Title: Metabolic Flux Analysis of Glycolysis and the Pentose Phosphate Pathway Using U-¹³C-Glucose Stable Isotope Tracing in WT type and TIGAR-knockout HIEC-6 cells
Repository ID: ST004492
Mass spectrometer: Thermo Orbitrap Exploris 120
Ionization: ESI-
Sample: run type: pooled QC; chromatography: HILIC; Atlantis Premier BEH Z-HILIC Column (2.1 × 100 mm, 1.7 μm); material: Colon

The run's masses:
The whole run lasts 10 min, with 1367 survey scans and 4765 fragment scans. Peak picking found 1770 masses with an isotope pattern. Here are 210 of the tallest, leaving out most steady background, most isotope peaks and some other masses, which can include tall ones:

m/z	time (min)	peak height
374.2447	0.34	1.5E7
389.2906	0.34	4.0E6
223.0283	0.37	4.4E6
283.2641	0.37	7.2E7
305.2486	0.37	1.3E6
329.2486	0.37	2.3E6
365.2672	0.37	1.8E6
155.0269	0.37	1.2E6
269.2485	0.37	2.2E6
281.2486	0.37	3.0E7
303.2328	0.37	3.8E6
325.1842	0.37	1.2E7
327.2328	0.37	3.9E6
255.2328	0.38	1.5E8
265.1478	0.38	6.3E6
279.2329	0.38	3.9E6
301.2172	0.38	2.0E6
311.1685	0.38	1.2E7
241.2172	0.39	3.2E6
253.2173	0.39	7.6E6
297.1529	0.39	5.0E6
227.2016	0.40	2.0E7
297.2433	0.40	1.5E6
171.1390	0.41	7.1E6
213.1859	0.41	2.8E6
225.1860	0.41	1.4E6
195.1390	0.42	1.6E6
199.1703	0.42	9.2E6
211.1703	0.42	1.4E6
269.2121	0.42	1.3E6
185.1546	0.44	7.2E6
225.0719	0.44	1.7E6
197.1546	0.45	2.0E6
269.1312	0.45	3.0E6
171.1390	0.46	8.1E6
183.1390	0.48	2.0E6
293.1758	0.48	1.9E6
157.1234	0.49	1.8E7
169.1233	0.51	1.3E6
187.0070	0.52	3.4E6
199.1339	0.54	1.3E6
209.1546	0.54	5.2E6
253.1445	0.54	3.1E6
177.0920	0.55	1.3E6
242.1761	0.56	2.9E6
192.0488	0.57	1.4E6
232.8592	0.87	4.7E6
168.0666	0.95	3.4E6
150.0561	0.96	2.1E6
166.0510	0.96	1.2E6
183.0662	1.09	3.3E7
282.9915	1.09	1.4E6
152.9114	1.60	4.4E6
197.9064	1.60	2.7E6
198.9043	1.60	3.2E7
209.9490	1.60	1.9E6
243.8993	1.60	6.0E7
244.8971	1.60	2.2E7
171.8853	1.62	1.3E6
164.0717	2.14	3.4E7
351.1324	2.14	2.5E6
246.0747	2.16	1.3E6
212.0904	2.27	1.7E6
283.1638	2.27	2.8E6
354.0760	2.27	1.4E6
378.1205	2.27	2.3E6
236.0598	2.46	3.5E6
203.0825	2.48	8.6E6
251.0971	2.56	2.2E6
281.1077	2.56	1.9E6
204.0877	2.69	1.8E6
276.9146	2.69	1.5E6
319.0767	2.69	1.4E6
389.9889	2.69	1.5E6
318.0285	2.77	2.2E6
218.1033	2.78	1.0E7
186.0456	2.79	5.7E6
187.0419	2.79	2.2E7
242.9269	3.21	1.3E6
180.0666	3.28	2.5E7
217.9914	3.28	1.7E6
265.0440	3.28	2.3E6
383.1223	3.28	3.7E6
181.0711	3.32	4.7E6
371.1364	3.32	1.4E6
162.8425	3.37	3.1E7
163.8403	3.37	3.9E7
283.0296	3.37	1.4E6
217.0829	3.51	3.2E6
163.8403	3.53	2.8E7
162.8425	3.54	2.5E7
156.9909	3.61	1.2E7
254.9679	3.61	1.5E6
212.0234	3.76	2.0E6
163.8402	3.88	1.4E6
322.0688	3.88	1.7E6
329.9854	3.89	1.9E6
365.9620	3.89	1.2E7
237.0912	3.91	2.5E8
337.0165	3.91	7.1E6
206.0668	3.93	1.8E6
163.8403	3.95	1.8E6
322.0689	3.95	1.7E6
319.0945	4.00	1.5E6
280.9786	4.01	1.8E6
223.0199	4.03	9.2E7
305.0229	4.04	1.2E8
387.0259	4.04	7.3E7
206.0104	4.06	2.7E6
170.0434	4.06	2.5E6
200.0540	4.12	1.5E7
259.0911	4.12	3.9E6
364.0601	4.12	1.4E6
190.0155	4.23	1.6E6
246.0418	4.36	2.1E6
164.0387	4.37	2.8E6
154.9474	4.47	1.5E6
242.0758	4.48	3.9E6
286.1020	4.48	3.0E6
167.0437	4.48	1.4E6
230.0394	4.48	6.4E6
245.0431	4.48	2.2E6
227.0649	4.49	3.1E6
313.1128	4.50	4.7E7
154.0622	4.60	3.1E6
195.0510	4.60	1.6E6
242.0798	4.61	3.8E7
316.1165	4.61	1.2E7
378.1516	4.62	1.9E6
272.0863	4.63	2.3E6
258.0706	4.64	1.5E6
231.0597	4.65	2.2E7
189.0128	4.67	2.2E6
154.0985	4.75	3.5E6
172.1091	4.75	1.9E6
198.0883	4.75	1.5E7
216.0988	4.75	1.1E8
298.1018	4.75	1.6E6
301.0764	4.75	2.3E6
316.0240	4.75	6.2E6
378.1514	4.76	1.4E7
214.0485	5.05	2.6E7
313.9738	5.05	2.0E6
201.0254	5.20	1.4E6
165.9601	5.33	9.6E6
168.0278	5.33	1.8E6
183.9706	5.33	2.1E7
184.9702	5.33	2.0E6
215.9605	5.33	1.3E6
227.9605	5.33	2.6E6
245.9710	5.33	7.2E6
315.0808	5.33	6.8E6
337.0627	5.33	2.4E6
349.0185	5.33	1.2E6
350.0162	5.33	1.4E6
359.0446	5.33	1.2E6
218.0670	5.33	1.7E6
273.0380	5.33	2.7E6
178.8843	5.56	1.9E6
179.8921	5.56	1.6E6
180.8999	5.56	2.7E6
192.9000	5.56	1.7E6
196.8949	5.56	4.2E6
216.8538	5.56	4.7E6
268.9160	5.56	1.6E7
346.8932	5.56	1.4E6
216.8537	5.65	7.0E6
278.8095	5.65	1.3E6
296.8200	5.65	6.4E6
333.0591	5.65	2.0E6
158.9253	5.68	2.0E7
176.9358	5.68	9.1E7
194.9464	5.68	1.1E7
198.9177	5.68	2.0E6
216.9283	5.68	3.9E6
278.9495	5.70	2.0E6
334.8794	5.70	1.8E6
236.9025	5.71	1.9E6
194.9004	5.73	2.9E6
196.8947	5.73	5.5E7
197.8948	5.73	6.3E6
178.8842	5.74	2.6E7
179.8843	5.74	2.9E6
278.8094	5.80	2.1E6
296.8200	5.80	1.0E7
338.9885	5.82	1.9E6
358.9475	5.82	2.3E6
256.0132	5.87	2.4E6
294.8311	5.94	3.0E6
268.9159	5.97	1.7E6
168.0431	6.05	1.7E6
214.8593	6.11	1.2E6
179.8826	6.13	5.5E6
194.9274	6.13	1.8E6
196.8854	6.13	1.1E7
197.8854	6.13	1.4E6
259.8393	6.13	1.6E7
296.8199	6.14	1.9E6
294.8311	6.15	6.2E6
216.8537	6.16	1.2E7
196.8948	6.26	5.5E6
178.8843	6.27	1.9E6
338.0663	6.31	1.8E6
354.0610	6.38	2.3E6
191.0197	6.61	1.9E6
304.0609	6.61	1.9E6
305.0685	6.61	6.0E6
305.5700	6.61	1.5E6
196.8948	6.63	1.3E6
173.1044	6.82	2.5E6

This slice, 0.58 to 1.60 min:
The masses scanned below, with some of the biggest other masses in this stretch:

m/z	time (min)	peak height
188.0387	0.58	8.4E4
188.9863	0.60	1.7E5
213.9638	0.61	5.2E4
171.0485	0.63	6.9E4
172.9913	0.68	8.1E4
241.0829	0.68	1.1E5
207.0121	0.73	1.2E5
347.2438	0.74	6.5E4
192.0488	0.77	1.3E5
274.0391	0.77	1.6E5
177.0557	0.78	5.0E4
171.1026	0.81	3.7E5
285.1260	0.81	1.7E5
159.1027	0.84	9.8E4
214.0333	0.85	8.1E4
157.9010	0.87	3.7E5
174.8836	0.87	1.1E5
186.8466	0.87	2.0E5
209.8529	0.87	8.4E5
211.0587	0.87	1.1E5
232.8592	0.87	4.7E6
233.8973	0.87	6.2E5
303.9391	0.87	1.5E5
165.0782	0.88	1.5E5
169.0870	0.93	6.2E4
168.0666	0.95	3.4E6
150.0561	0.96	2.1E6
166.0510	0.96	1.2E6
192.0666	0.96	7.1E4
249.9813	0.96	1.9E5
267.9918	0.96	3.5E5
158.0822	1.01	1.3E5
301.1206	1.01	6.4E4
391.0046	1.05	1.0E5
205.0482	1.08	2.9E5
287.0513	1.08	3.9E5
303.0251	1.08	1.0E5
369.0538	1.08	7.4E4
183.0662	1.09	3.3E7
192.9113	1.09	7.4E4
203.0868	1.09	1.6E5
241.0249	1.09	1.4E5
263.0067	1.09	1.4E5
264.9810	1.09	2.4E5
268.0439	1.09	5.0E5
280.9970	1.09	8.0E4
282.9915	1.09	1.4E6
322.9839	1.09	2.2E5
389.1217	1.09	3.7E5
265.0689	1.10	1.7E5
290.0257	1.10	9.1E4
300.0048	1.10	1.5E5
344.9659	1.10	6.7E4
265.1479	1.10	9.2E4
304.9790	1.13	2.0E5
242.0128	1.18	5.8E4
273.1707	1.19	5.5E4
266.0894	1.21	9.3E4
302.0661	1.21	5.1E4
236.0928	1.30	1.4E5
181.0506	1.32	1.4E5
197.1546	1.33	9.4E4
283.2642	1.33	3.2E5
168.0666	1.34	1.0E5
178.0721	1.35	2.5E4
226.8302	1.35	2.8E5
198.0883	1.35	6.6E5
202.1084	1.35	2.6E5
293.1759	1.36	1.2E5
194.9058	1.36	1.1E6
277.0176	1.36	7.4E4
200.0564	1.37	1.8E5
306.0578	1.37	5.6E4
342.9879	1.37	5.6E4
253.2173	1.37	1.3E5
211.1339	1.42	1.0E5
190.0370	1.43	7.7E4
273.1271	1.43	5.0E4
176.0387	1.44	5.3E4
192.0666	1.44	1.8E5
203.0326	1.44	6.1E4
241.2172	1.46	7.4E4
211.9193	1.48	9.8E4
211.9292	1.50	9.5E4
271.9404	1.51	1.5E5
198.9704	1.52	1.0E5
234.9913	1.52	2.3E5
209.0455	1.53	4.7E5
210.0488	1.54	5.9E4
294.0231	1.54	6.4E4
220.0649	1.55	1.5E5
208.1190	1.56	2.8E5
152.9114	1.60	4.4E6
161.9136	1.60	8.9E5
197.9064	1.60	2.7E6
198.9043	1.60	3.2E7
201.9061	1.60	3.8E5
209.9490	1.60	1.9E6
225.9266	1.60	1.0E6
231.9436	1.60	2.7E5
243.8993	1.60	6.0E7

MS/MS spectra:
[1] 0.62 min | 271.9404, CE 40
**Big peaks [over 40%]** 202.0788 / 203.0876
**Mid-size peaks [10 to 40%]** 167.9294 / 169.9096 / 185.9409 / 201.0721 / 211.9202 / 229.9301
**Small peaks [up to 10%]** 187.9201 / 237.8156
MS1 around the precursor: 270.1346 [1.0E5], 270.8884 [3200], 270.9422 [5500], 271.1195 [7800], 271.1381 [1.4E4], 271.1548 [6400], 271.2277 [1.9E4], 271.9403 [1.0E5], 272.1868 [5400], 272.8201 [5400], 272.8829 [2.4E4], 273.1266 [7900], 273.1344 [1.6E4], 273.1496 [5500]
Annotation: Losses from the precursor: C2H2O to 229.9301, C2H4O2 to 211.9202, C3H2O3 to 185.9409.

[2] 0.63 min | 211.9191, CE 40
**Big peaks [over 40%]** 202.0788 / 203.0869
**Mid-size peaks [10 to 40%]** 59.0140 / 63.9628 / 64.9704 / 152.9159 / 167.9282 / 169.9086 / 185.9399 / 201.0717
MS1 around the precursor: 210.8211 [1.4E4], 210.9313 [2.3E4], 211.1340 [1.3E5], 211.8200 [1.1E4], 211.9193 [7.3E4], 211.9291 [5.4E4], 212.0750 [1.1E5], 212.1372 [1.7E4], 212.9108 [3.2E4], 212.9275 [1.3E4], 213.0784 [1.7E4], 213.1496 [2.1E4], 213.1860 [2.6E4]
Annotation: Likely inorganic or metal-containing ion. Estimated probability 0.80. The spectrum may be mixed.

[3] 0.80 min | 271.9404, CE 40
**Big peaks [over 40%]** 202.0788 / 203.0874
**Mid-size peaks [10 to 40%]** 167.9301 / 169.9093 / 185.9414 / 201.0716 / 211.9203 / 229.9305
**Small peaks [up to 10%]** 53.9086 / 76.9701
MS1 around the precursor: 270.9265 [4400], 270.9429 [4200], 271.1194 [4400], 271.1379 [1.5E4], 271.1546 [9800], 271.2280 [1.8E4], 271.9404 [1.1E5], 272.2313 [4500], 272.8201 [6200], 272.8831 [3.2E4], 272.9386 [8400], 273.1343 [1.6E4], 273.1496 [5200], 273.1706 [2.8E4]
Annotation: Losses from the precursor: C2H2O to 229.9305, C2H4O2 to 211.9203, C3H2O3 to 185.9414.

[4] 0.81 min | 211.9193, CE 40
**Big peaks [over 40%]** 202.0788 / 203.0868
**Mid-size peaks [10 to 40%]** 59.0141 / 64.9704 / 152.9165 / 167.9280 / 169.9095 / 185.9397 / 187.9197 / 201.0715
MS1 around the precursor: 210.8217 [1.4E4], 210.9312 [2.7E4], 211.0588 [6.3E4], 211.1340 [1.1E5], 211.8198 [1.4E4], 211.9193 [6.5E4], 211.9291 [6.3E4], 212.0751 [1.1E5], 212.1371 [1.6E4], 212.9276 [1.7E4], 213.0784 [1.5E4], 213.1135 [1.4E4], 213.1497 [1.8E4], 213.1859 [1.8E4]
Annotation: Likely inorganic or metal-containing ion. Estimated probability 0.80. The spectrum may be mixed.

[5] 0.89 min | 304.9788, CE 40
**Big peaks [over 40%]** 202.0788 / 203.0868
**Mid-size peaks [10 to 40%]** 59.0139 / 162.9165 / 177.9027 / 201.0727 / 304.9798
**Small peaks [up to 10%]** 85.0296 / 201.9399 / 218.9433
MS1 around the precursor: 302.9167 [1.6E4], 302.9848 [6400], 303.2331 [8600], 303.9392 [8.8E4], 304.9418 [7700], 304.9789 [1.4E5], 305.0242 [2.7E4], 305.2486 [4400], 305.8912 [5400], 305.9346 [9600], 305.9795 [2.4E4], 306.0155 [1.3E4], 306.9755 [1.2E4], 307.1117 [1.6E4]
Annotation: Not annotated.

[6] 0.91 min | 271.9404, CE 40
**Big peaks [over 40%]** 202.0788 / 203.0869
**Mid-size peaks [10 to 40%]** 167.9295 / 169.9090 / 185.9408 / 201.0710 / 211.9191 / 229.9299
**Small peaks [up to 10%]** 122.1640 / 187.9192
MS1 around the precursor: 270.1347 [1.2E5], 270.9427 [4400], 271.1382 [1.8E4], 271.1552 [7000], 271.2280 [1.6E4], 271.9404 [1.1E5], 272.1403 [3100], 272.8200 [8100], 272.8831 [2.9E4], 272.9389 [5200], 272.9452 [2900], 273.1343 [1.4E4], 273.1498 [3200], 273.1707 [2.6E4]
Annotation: Losses from the precursor: C2H2O to 229.9299, C2H4O2 to 211.9191, C3H2O3 to 185.9408.

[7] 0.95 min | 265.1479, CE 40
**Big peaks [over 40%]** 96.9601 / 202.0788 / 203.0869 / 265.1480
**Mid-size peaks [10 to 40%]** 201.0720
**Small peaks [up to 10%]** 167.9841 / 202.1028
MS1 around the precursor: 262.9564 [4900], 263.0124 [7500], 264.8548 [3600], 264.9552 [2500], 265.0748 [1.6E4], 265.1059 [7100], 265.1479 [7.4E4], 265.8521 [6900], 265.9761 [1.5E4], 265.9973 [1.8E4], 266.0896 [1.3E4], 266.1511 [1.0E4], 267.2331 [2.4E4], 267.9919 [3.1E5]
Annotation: Composition C12H25O4S-; not identified further. Much of the strong signal is not assigned to this ion.

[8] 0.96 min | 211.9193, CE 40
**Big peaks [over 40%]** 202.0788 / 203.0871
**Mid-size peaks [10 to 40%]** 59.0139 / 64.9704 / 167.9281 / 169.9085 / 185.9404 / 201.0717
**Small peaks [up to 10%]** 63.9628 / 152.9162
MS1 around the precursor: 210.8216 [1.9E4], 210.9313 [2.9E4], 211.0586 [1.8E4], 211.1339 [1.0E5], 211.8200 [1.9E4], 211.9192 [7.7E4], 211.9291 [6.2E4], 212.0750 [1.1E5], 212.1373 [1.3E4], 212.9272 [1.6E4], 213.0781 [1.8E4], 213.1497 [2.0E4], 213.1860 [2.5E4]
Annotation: Likely inorganic or metal-containing ion. Estimated probability 0.80. The spectrum may be mixed.

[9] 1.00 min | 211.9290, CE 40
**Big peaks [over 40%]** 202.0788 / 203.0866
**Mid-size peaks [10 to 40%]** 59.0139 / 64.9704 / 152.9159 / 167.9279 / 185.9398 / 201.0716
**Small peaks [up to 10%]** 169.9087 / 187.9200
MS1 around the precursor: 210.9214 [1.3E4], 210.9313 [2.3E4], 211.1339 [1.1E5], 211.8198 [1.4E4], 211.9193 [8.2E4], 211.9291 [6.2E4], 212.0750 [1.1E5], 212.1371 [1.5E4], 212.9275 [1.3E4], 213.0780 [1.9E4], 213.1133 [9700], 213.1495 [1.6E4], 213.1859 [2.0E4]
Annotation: Unassigned. The spectrum may be mixed.

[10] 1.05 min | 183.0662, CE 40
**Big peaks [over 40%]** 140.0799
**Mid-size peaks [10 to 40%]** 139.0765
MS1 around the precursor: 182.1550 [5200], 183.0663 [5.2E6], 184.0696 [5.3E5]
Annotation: Composition C9H11O4-; not identified further. Much of the strong signal is not assigned to this ion.

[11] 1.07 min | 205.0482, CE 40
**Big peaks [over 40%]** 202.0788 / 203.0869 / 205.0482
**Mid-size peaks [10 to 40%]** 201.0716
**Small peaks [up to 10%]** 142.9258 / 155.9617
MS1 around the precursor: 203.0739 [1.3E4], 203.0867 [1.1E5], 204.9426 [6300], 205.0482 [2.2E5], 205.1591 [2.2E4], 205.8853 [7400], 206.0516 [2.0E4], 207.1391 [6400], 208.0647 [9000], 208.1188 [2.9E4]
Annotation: Appears at about the same time as scan 10, and the two masses fit one molecule, C9H12O4, as [M-H]- there and [M+Na-2H]- here. That would make the ion C9H10NaO4-.

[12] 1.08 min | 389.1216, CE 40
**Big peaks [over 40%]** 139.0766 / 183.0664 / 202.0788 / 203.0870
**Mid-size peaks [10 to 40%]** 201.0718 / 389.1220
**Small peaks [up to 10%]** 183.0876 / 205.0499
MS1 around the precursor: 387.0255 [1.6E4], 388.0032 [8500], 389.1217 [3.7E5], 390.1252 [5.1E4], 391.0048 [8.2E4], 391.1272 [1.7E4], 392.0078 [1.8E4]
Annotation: Elutes with scan 10, and the two masses fit one molecule, C9H12O4, as [M-H]- there and [2M+Na-2H]- here. Going by this scan only: No annotation.

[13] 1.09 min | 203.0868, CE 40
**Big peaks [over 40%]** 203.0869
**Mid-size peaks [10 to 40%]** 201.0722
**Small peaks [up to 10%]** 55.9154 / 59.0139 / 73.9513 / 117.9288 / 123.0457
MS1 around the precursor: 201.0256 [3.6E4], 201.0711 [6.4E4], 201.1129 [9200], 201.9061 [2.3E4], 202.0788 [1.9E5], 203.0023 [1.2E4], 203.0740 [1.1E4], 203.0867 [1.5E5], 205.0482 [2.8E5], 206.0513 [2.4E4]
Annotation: Composition C16H11-; not identified further. May be an in-source fragment.

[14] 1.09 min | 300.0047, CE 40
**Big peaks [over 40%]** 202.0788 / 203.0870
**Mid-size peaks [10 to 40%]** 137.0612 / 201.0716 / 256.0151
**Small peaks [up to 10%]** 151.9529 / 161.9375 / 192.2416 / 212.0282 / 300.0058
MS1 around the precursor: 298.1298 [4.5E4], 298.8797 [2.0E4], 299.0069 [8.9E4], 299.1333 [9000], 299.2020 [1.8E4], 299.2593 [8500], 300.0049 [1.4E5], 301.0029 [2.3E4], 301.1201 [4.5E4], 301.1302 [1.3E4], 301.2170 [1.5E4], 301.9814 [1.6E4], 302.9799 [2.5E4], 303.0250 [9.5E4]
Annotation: Losses from the precursor: CO2 to 256.0151.

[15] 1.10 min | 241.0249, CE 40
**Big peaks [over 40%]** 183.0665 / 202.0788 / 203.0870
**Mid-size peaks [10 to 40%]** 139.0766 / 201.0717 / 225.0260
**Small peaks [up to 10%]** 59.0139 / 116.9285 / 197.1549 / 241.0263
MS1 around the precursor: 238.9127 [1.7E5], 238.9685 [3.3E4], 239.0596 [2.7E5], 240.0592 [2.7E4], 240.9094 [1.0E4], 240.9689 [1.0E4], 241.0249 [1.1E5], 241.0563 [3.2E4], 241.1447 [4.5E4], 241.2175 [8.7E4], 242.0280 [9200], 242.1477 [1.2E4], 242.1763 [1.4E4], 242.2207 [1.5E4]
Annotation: Unassigned. The spectrum may be mixed.

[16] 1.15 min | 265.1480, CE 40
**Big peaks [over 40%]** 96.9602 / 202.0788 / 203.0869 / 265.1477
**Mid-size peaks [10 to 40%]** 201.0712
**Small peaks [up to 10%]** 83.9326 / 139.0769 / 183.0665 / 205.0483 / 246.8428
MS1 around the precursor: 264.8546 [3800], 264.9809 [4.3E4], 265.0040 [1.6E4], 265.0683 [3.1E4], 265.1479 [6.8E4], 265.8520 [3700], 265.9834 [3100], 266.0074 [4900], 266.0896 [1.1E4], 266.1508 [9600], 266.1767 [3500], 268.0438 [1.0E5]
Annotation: Composition C12H25O4S-; not identified further. Much of the strong signal is not assigned to this ion. The spectrum may be mixed.

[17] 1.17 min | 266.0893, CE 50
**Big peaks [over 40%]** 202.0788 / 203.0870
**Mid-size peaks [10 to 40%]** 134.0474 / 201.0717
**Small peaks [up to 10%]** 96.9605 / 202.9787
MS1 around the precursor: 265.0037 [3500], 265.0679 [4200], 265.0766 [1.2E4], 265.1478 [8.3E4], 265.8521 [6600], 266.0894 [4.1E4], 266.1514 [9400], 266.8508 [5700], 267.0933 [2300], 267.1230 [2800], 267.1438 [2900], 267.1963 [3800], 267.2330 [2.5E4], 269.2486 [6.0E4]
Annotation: Ion formula probably C10H12N5O4-. Much of the strong signal is not assigned to this ion.

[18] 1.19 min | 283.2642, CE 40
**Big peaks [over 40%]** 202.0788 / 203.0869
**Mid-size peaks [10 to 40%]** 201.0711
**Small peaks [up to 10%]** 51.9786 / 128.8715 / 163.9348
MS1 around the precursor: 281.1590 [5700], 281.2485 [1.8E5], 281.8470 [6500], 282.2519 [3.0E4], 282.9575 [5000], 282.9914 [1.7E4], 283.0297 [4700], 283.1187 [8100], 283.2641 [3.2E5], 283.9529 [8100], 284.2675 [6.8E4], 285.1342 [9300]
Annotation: Composition C18H35O2-; not identified further. Much of the strong signal is not assigned to this ion.

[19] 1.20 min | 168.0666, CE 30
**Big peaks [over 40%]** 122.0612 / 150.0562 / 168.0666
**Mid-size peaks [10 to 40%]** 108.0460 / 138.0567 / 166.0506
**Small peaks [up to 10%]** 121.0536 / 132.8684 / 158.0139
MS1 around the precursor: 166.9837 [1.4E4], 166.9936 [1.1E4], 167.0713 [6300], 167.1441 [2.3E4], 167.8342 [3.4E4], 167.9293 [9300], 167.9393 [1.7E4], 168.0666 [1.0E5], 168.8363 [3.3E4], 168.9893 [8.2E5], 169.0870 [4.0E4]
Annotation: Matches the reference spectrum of pyridoxine. Formula C8H11NO3, ion [M-H]-, structure Cc1ncc(CO)c(CO)c1O. Belongs to Organoheterocyclic compounds > Pyridines and derivatives.
Peaks: 108.0460 = C6H6NO- loss of C2H4O2 | 122.0612 = C7H8NO- loss of CH2O2 | 138.0567 = C7H8NO2- loss of CH2O | 150.0562 = C8H8NO2- loss of H2O | 168.0666 = C8H10NO3- (precursor)

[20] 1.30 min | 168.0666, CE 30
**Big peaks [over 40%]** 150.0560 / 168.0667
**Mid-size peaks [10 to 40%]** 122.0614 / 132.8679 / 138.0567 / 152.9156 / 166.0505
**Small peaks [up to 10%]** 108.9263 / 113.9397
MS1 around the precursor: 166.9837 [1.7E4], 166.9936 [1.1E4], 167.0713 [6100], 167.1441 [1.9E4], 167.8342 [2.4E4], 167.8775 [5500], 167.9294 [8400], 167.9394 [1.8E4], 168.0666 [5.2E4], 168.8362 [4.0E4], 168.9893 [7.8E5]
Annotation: Composition C8H10NO3-; not identified further. Estimated probability 1.00. Class: Pyridines and derivatives.
Peaks: 122.0614 = C7H8NO- loss of CH2O2 | 138.0567 = C7H8NO2- loss of CH2O | 150.0560 = C8H8NO2- loss of H2O | 168.0667 = C8H10NO3- (precursor)

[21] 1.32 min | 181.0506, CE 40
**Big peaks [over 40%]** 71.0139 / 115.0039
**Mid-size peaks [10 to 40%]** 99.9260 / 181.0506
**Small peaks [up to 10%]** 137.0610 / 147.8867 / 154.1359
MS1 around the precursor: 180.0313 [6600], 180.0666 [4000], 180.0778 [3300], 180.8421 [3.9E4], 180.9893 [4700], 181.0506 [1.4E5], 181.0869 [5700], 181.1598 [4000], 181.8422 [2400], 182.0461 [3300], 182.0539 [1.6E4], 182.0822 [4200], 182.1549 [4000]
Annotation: Ion C9H9O4-, likely [M-H]- of C9H10O4; structure open. Estimated probability 0.91.
Peaks: 71.0139 = C3H3O2- loss of C6H6O2 | 115.0039 = C4H3O4- loss of C5H6 | 137.0610 = C8H9O2- loss of CO2 | 181.0506 = C9H9O4- (precursor)
Chance of each structure for C9H10O4 [M-H]-: O=C(O)C1C2C=CC(C2)C1C(=O)O 0.22 | other 0.78

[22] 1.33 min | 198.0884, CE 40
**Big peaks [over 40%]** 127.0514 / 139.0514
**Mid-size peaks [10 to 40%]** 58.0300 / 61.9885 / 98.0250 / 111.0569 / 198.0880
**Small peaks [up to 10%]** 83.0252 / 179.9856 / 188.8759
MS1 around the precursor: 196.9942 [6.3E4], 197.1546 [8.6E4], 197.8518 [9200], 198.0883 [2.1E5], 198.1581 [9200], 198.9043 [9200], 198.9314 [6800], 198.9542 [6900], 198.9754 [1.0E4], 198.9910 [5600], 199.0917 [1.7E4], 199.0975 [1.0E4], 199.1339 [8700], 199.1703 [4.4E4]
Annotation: Ion formula probably C8H12N3O3-. This scan alone may not settle the call. Estimated probability 0.82.
Peaks: 58.0300 = C2H4NO- loss of C6H8N2O2 | 83.0252 = C3H3N2O- loss of C5H9NO2 | 98.0250 = C4H4NO2- loss of C4H8N2O | 111.0569 = C5H7N2O- loss of C3H5NO2 | 127.0514 = C5H7N2O2- loss of C3H5NO | 139.0514 = C6H7N2O2- loss of C2H5NO | 198.0880 = C8H12N3O3- (precursor)

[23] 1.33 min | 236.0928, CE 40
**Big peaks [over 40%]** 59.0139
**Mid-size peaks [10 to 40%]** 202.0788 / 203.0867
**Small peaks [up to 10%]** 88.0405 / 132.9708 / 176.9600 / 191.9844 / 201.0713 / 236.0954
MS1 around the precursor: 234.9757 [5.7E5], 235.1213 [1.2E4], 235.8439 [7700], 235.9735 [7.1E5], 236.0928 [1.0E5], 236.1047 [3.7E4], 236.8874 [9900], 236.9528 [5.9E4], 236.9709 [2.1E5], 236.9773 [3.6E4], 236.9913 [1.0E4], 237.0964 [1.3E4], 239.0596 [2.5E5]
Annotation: Tentative formulas, best first: C12H14NO4-, score 0.87. The first would be C12H15NO4 as [M-H]-. If C12H14NO4-: fragment formulas: 88.0405 C3H6NO2-, 59.0139 C2H3O2-. The spectrum may be mixed.

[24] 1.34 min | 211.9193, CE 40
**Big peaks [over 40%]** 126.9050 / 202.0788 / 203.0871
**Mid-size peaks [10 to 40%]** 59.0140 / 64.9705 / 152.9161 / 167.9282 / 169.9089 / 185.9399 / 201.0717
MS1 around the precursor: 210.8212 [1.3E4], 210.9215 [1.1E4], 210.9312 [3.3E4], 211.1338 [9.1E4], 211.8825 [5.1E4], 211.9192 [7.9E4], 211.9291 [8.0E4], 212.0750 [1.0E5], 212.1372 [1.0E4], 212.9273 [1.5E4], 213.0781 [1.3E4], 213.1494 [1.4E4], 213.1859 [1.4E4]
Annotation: Likely inorganic or metal-containing ion. Estimated probability 0.80. The spectrum may be mixed.

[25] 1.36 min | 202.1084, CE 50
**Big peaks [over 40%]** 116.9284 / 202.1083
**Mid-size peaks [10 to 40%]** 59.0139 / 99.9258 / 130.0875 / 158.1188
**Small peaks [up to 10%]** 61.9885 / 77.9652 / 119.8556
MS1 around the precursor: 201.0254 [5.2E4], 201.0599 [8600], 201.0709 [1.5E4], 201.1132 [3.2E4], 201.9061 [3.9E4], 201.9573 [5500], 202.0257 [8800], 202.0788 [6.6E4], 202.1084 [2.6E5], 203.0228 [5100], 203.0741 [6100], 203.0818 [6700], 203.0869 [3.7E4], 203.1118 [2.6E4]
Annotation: Ion formula probably C9H16NO4-. This scan alone may not settle the call.

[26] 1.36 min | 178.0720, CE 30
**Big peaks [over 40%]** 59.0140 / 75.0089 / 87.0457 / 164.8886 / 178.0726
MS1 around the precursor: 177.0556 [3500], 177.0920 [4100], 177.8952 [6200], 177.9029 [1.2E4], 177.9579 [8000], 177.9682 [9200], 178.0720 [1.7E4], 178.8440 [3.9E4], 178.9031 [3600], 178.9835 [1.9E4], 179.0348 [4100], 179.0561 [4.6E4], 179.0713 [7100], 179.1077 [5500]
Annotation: Ion C6H12NO5-, likely [M-H]- of C6H13NO5; structure open. Estimated probability 0.89. The spectrum may be mixed.
Peaks: 59.0140 = C2H3O2- loss of C4H9NO3 | 75.0089 = C2H3O3- loss of C4H9NO2 | 87.0457 = C4H7O2- loss of C2H5NO3 | 178.0726 = C6H12NO5- (precursor)
Chance of each structure for C6H13NO5 [M-H]-: (2-amino-1,3-dihydroxy-2-methylpropyl) 2-hydroxyacetate, CC(N)(CO)C(O)OC(=O)CO 0.08 | Kanosamine, NC(C(O)C=O)C(O)C(O)CO 0.05 | 6-amino-2,3,5-trihydroxyhexanoic acid, NCC(O)CC(O)C(O)C(=O)O 0.04 | other 0.83

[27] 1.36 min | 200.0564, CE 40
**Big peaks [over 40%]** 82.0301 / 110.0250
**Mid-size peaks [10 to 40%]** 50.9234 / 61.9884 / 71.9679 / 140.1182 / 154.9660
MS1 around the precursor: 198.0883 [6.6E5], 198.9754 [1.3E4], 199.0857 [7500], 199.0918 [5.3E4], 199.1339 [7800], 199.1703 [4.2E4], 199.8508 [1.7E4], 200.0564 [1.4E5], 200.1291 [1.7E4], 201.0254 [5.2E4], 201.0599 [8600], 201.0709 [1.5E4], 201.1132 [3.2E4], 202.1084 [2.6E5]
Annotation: Composition C8H10NO5-; not identified further. Estimated probability 0.92.
Peaks: 82.0301 = C4H4NO- loss of C4H6O4 | 110.0250 = C5H4NO2- loss of C3H6O3

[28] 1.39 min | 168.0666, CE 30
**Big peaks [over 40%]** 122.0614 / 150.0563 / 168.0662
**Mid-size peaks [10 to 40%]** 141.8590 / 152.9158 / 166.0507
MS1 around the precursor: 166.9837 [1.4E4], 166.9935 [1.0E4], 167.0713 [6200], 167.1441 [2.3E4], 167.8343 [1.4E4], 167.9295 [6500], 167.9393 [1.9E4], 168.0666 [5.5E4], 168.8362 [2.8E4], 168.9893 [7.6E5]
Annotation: Composition C8H10NO3-; not identified further. Estimated probability 1.00. Class: Pyridines and derivatives.
Peaks: 122.0614 = C7H8NO- loss of CH2O2 | 150.0563 = C8H8NO2- loss of H2O | 168.0662 = C8H10NO3- (precursor)

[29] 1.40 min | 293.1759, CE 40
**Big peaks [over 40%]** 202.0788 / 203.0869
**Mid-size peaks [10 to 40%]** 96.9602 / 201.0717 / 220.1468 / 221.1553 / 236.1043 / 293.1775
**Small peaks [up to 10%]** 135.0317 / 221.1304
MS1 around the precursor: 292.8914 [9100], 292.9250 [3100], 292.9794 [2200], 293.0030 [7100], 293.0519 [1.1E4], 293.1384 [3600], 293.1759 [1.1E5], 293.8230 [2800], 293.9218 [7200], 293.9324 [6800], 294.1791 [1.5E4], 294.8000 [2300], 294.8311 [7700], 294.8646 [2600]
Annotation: Ion formula probably C17H25O4-. Much of the strong signal is not assigned to this ion.

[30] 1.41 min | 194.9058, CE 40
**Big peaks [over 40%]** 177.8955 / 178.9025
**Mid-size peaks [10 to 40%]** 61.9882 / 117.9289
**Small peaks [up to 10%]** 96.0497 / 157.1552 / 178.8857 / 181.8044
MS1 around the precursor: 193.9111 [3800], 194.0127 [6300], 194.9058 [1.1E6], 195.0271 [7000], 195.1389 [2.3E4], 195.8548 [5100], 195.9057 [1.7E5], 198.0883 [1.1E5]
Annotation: Likely inorganic or metal-containing ion. Estimated probability 0.80.

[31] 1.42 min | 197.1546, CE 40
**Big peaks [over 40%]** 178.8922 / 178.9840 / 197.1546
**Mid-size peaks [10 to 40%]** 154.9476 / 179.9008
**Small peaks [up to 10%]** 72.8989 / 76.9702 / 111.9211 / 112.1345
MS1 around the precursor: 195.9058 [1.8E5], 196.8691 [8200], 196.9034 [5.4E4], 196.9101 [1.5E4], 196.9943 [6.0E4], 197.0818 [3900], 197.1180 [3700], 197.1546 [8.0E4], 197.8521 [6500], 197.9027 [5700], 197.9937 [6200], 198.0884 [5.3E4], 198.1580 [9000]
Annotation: Ion formula probably C12H21O2-. Much of the strong signal is not assigned to this ion. The spectrum may be mixed.

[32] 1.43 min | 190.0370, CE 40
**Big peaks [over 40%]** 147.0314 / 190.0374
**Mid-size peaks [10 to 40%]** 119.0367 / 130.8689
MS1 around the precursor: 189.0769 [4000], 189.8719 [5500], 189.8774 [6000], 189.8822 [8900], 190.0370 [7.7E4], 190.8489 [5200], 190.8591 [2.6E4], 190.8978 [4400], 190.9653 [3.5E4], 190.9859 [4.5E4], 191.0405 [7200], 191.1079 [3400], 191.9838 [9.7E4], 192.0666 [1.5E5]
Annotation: Ion C7H4N5O2-, likely [M-H]- of C7H5N5O2; structure open. Estimated probability 0.96.
Peaks: 119.0367 = C5H3N4- loss of C2HNO2 | 190.0374 = C7H4N5O2- (precursor)
Chance of each structure for C7H5N5O2 [M-H]-: 2-amino-4-oxo-1H-pteridine-6-carbaldehyde, Nc1nc(=O)c2nc(C=O)cnc2[nH]1 0.22 | other 0.78

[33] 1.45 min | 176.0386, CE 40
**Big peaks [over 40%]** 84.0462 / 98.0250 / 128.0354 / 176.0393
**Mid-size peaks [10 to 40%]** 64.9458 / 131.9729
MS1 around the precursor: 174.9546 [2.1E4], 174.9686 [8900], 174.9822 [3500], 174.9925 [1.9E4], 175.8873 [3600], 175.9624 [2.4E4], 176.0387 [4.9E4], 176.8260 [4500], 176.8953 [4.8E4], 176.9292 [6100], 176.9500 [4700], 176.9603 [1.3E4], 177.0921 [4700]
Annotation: [M-H]- of C6H11NO3S; a weak lead is N-formyl-l-methionine, CSCCC(NC=O)C(=O)O or something close to it. Estimated probability 0.52. Class: Carboxylic acids and derivatives.
Peaks: 84.0462 = C4H6NO- loss of C2H4O2S | 98.0250 = C4H4NO2- loss of C2H6OS | 128.0354 = C5H6NO3- loss of CH4S | 176.0393 = C6H10NO3S- (precursor)
Chance of each structure for C6H11NO3S [M-H]-: N-formyl-l-methionine, CSCCC(NC=O)C(=O)O 0.48 | other 0.52

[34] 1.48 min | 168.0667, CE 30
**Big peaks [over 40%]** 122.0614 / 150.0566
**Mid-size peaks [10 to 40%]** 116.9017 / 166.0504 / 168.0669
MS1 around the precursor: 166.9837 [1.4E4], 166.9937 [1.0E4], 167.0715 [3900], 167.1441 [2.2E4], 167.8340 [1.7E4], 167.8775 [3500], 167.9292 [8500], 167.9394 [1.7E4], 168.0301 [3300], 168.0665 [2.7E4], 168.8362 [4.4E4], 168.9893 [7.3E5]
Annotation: Composition C8H10NO3-; not identified further. Estimated probability 1.00. Class: Pyridines and derivatives.
Peaks: 122.0614 = C7H8NO- loss of CH2O2 | 150.0566 = C8H8NO2- loss of H2O | 168.0669 = C8H10NO3- (precursor)

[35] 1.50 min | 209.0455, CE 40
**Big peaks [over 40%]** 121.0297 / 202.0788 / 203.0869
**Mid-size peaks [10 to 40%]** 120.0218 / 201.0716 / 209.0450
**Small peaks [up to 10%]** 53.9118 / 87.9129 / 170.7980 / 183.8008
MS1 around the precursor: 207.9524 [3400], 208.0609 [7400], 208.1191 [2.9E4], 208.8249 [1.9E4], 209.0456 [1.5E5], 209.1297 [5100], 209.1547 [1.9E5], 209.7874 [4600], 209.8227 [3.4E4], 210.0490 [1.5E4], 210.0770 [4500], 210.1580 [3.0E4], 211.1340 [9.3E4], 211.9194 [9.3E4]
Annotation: Ion C10H9O5-, likely [M-H]- of C10H10O5; structure open. The spectrum may be mixed.

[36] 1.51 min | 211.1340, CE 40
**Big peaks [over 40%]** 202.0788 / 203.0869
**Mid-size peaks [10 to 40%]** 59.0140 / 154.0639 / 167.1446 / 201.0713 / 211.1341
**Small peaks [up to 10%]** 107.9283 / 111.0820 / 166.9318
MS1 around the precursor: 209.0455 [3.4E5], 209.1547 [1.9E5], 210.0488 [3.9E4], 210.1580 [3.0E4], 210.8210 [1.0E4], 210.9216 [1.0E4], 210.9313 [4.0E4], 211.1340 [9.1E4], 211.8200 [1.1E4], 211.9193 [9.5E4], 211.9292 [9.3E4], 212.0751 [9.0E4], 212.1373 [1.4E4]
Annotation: Ion C12H19O3-, likely [M-H]- of C12H20O3; structure open. Much of the strong signal is not assigned to this ion.

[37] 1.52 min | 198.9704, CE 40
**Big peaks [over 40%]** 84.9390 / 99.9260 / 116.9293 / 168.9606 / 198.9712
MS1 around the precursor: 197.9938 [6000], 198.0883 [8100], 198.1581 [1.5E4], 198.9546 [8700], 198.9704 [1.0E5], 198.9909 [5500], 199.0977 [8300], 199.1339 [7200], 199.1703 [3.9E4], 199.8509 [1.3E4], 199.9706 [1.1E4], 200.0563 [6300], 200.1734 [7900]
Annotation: Likely inorganic or metal-containing ion. Estimated probability 0.65.

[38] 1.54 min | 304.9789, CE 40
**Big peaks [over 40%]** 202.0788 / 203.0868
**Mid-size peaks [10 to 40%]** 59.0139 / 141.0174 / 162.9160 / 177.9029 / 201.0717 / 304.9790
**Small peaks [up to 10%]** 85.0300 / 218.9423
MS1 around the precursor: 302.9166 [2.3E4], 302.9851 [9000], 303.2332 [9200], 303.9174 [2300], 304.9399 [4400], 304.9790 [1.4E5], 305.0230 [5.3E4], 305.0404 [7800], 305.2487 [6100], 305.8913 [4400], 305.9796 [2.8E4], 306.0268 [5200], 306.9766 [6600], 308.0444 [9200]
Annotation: Not annotated.

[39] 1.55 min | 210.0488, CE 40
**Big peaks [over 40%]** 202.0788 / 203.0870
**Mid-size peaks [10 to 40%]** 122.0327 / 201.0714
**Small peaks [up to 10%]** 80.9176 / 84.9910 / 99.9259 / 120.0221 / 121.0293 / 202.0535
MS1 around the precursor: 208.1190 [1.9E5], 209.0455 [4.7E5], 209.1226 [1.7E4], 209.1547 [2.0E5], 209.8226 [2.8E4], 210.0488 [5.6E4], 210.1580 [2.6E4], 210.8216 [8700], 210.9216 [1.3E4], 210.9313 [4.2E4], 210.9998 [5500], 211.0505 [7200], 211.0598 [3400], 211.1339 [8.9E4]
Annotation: Ion formula probably C10H9O5-. What was isolated is the M+1 isotope of that ion. The spectrum may be mixed.

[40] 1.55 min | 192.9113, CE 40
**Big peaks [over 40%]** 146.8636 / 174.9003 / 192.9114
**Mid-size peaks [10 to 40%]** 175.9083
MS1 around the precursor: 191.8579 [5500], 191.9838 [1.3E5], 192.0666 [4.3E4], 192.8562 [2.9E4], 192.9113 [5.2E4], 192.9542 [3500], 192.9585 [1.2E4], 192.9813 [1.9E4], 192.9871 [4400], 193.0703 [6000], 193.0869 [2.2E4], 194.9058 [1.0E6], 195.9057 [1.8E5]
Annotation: Likely inorganic or metal-containing ion. Estimated probability 0.80. The spectrum may be mixed.

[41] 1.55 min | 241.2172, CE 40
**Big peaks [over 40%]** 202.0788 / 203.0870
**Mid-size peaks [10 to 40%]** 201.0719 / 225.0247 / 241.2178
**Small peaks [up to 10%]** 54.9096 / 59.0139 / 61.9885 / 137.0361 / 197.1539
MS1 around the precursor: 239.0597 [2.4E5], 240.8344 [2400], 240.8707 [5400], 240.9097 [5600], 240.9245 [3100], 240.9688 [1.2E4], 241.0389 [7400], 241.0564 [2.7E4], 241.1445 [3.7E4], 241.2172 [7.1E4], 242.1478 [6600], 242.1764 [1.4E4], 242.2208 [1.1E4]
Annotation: Composition C15H29O2-; not identified further. Much of the strong signal is not assigned to this ion. The spectrum may be mixed.

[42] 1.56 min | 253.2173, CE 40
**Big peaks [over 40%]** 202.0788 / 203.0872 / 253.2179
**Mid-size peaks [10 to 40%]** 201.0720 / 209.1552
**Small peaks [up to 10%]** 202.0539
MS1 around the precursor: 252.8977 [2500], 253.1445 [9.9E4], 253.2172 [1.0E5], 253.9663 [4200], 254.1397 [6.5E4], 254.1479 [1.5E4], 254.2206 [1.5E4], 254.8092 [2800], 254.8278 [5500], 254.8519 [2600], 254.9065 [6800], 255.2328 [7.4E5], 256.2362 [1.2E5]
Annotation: Ion C16H29O2-, likely [M-H]- of C16H30O2; structure open. Much of the strong signal is not assigned to this ion. The spectrum may be mixed.

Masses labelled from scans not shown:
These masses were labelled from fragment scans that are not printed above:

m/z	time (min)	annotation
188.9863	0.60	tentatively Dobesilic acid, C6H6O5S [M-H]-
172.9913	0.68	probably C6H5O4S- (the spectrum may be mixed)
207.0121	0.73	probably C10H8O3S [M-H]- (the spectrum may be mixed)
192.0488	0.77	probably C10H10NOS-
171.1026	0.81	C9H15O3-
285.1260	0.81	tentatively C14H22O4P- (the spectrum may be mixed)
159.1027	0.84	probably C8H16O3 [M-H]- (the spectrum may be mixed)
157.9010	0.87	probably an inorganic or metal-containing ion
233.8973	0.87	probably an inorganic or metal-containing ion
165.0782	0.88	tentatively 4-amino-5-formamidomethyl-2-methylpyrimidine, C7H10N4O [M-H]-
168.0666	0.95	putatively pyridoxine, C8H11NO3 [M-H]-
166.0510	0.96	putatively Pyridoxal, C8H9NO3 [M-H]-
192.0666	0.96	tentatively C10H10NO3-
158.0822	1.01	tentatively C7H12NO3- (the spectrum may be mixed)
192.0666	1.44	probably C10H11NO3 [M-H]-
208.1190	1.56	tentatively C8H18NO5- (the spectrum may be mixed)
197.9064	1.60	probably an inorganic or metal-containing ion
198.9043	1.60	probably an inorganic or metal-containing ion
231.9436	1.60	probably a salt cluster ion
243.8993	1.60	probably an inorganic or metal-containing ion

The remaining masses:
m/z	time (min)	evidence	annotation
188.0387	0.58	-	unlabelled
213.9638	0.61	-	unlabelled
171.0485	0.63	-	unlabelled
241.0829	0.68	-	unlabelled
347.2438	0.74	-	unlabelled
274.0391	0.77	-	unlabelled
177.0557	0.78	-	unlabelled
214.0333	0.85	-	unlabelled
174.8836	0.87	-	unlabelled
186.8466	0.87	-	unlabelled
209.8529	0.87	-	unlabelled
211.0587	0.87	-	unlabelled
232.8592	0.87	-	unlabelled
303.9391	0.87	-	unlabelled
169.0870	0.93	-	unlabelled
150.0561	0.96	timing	probably [M-H-H2O]- of the molecule that gives 168.0666 (putatively pyridoxine)
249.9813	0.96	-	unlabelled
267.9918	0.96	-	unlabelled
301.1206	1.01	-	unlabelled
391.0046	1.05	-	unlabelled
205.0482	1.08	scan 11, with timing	probably [M+Na-2H]- of the molecule that gives 183.0662 (C9H12O4)
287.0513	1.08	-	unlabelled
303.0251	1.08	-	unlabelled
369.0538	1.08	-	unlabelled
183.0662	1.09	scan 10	probably C9H11O4- (the spectrum may be mixed), which with 205.0482, 265.0689 and 389.1217 fits [M-H]- of C9H12O4
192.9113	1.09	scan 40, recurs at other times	probably an inorganic or metal-containing ion (perhaps background, or a peak's tail)
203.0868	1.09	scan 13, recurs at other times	probably C16H11- (perhaps background, or a peak's tail)
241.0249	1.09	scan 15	unlabelled
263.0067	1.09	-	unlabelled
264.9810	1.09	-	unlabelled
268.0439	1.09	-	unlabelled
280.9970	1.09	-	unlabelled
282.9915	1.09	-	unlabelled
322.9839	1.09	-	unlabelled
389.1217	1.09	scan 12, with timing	probably [2M+Na-2H]- of the molecule that gives 183.0662 (C9H12O4)
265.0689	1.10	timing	probably [M-H+CH3COONa]- of the molecule that gives 183.0662 (C9H12O4)
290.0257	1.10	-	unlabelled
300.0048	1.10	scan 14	unlabelled
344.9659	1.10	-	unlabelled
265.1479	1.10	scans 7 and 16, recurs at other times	probably C12H25O4S- (the spectrum may be mixed) (perhaps background, or a peak's tail)
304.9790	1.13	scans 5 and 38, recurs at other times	unlabelled (perhaps background, or a peak's tail)
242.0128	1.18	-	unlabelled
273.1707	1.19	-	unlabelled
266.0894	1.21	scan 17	tentatively C10H12N5O4- (the spectrum may be mixed)
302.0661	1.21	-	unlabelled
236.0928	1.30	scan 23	unlabelled
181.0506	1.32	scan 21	probably C9H10O4 [M-H]-
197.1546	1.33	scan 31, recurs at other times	tentatively C12H21O2- (the spectrum may be mixed) (perhaps background, or a peak's tail)
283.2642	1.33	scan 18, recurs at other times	probably C18H35O2- (the spectrum may be mixed) (perhaps background, or a peak's tail)
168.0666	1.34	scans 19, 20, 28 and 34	putatively pyridoxine, C8H11NO3 [M-H]-
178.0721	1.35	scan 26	probably C6H13NO5 [M-H]- (the spectrum may be mixed)
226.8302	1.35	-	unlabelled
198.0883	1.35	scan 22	tentatively C8H12N3O3-
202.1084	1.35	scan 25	tentatively C9H16NO4-
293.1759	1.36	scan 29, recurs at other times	tentatively C17H25O4- (the spectrum may be mixed) (perhaps background, or a peak's tail)
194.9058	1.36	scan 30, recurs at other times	probably an inorganic or metal-containing ion (perhaps background, or a peak's tail)
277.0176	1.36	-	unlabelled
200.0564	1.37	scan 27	C8H10NO5-
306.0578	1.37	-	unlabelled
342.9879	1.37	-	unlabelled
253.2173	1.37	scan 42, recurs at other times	probably C16H30O2 [M-H]- (the spectrum may be mixed) (perhaps background, or a peak's tail)
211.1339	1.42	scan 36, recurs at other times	probably C12H20O3 [M-H]- (the spectrum may be mixed) (perhaps background, or a peak's tail)
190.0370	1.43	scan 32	probably C7H5N5O2 [M-H]-
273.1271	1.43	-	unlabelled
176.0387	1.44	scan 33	tentatively N-formyl-l-methionine or an isomer, C6H11NO3S [M-H]-
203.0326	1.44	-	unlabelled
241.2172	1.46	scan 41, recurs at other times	probably C15H29O2- (the spectrum may be mixed) (perhaps background, or a peak's tail)
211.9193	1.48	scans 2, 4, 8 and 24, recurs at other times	probably an inorganic or metal-containing ion (perhaps background, or a peak's tail)
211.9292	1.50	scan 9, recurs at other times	unlabelled (perhaps background, or a peak's tail)
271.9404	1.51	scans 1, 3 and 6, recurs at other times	unlabelled (perhaps background, or a peak's tail)
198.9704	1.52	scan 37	probably an inorganic or metal-containing ion
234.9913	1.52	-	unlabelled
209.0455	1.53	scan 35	probably C10H10O5 [M-H]- (the spectrum may be mixed)
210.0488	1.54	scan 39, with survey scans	probably an isotope peak of 209.0455
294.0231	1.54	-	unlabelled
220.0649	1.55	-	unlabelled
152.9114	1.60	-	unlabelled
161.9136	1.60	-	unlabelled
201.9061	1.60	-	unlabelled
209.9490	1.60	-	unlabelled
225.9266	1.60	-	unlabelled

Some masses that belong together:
- At 0.95 min, 2 masses probably come from one molecule, putatively pyridoxine (C8H11NO3): 168.0666 [M-H]- and 150.0561 [M-H-H2O]-.
- At 1.09 min, 4 masses probably come from one molecule, C9H12O4: 183.0662 [M-H]-, 205.0482 [M+Na-2H]-, 265.0689 [M-H+CH3COONa]- and 389.1217 [2M+Na-2H]-.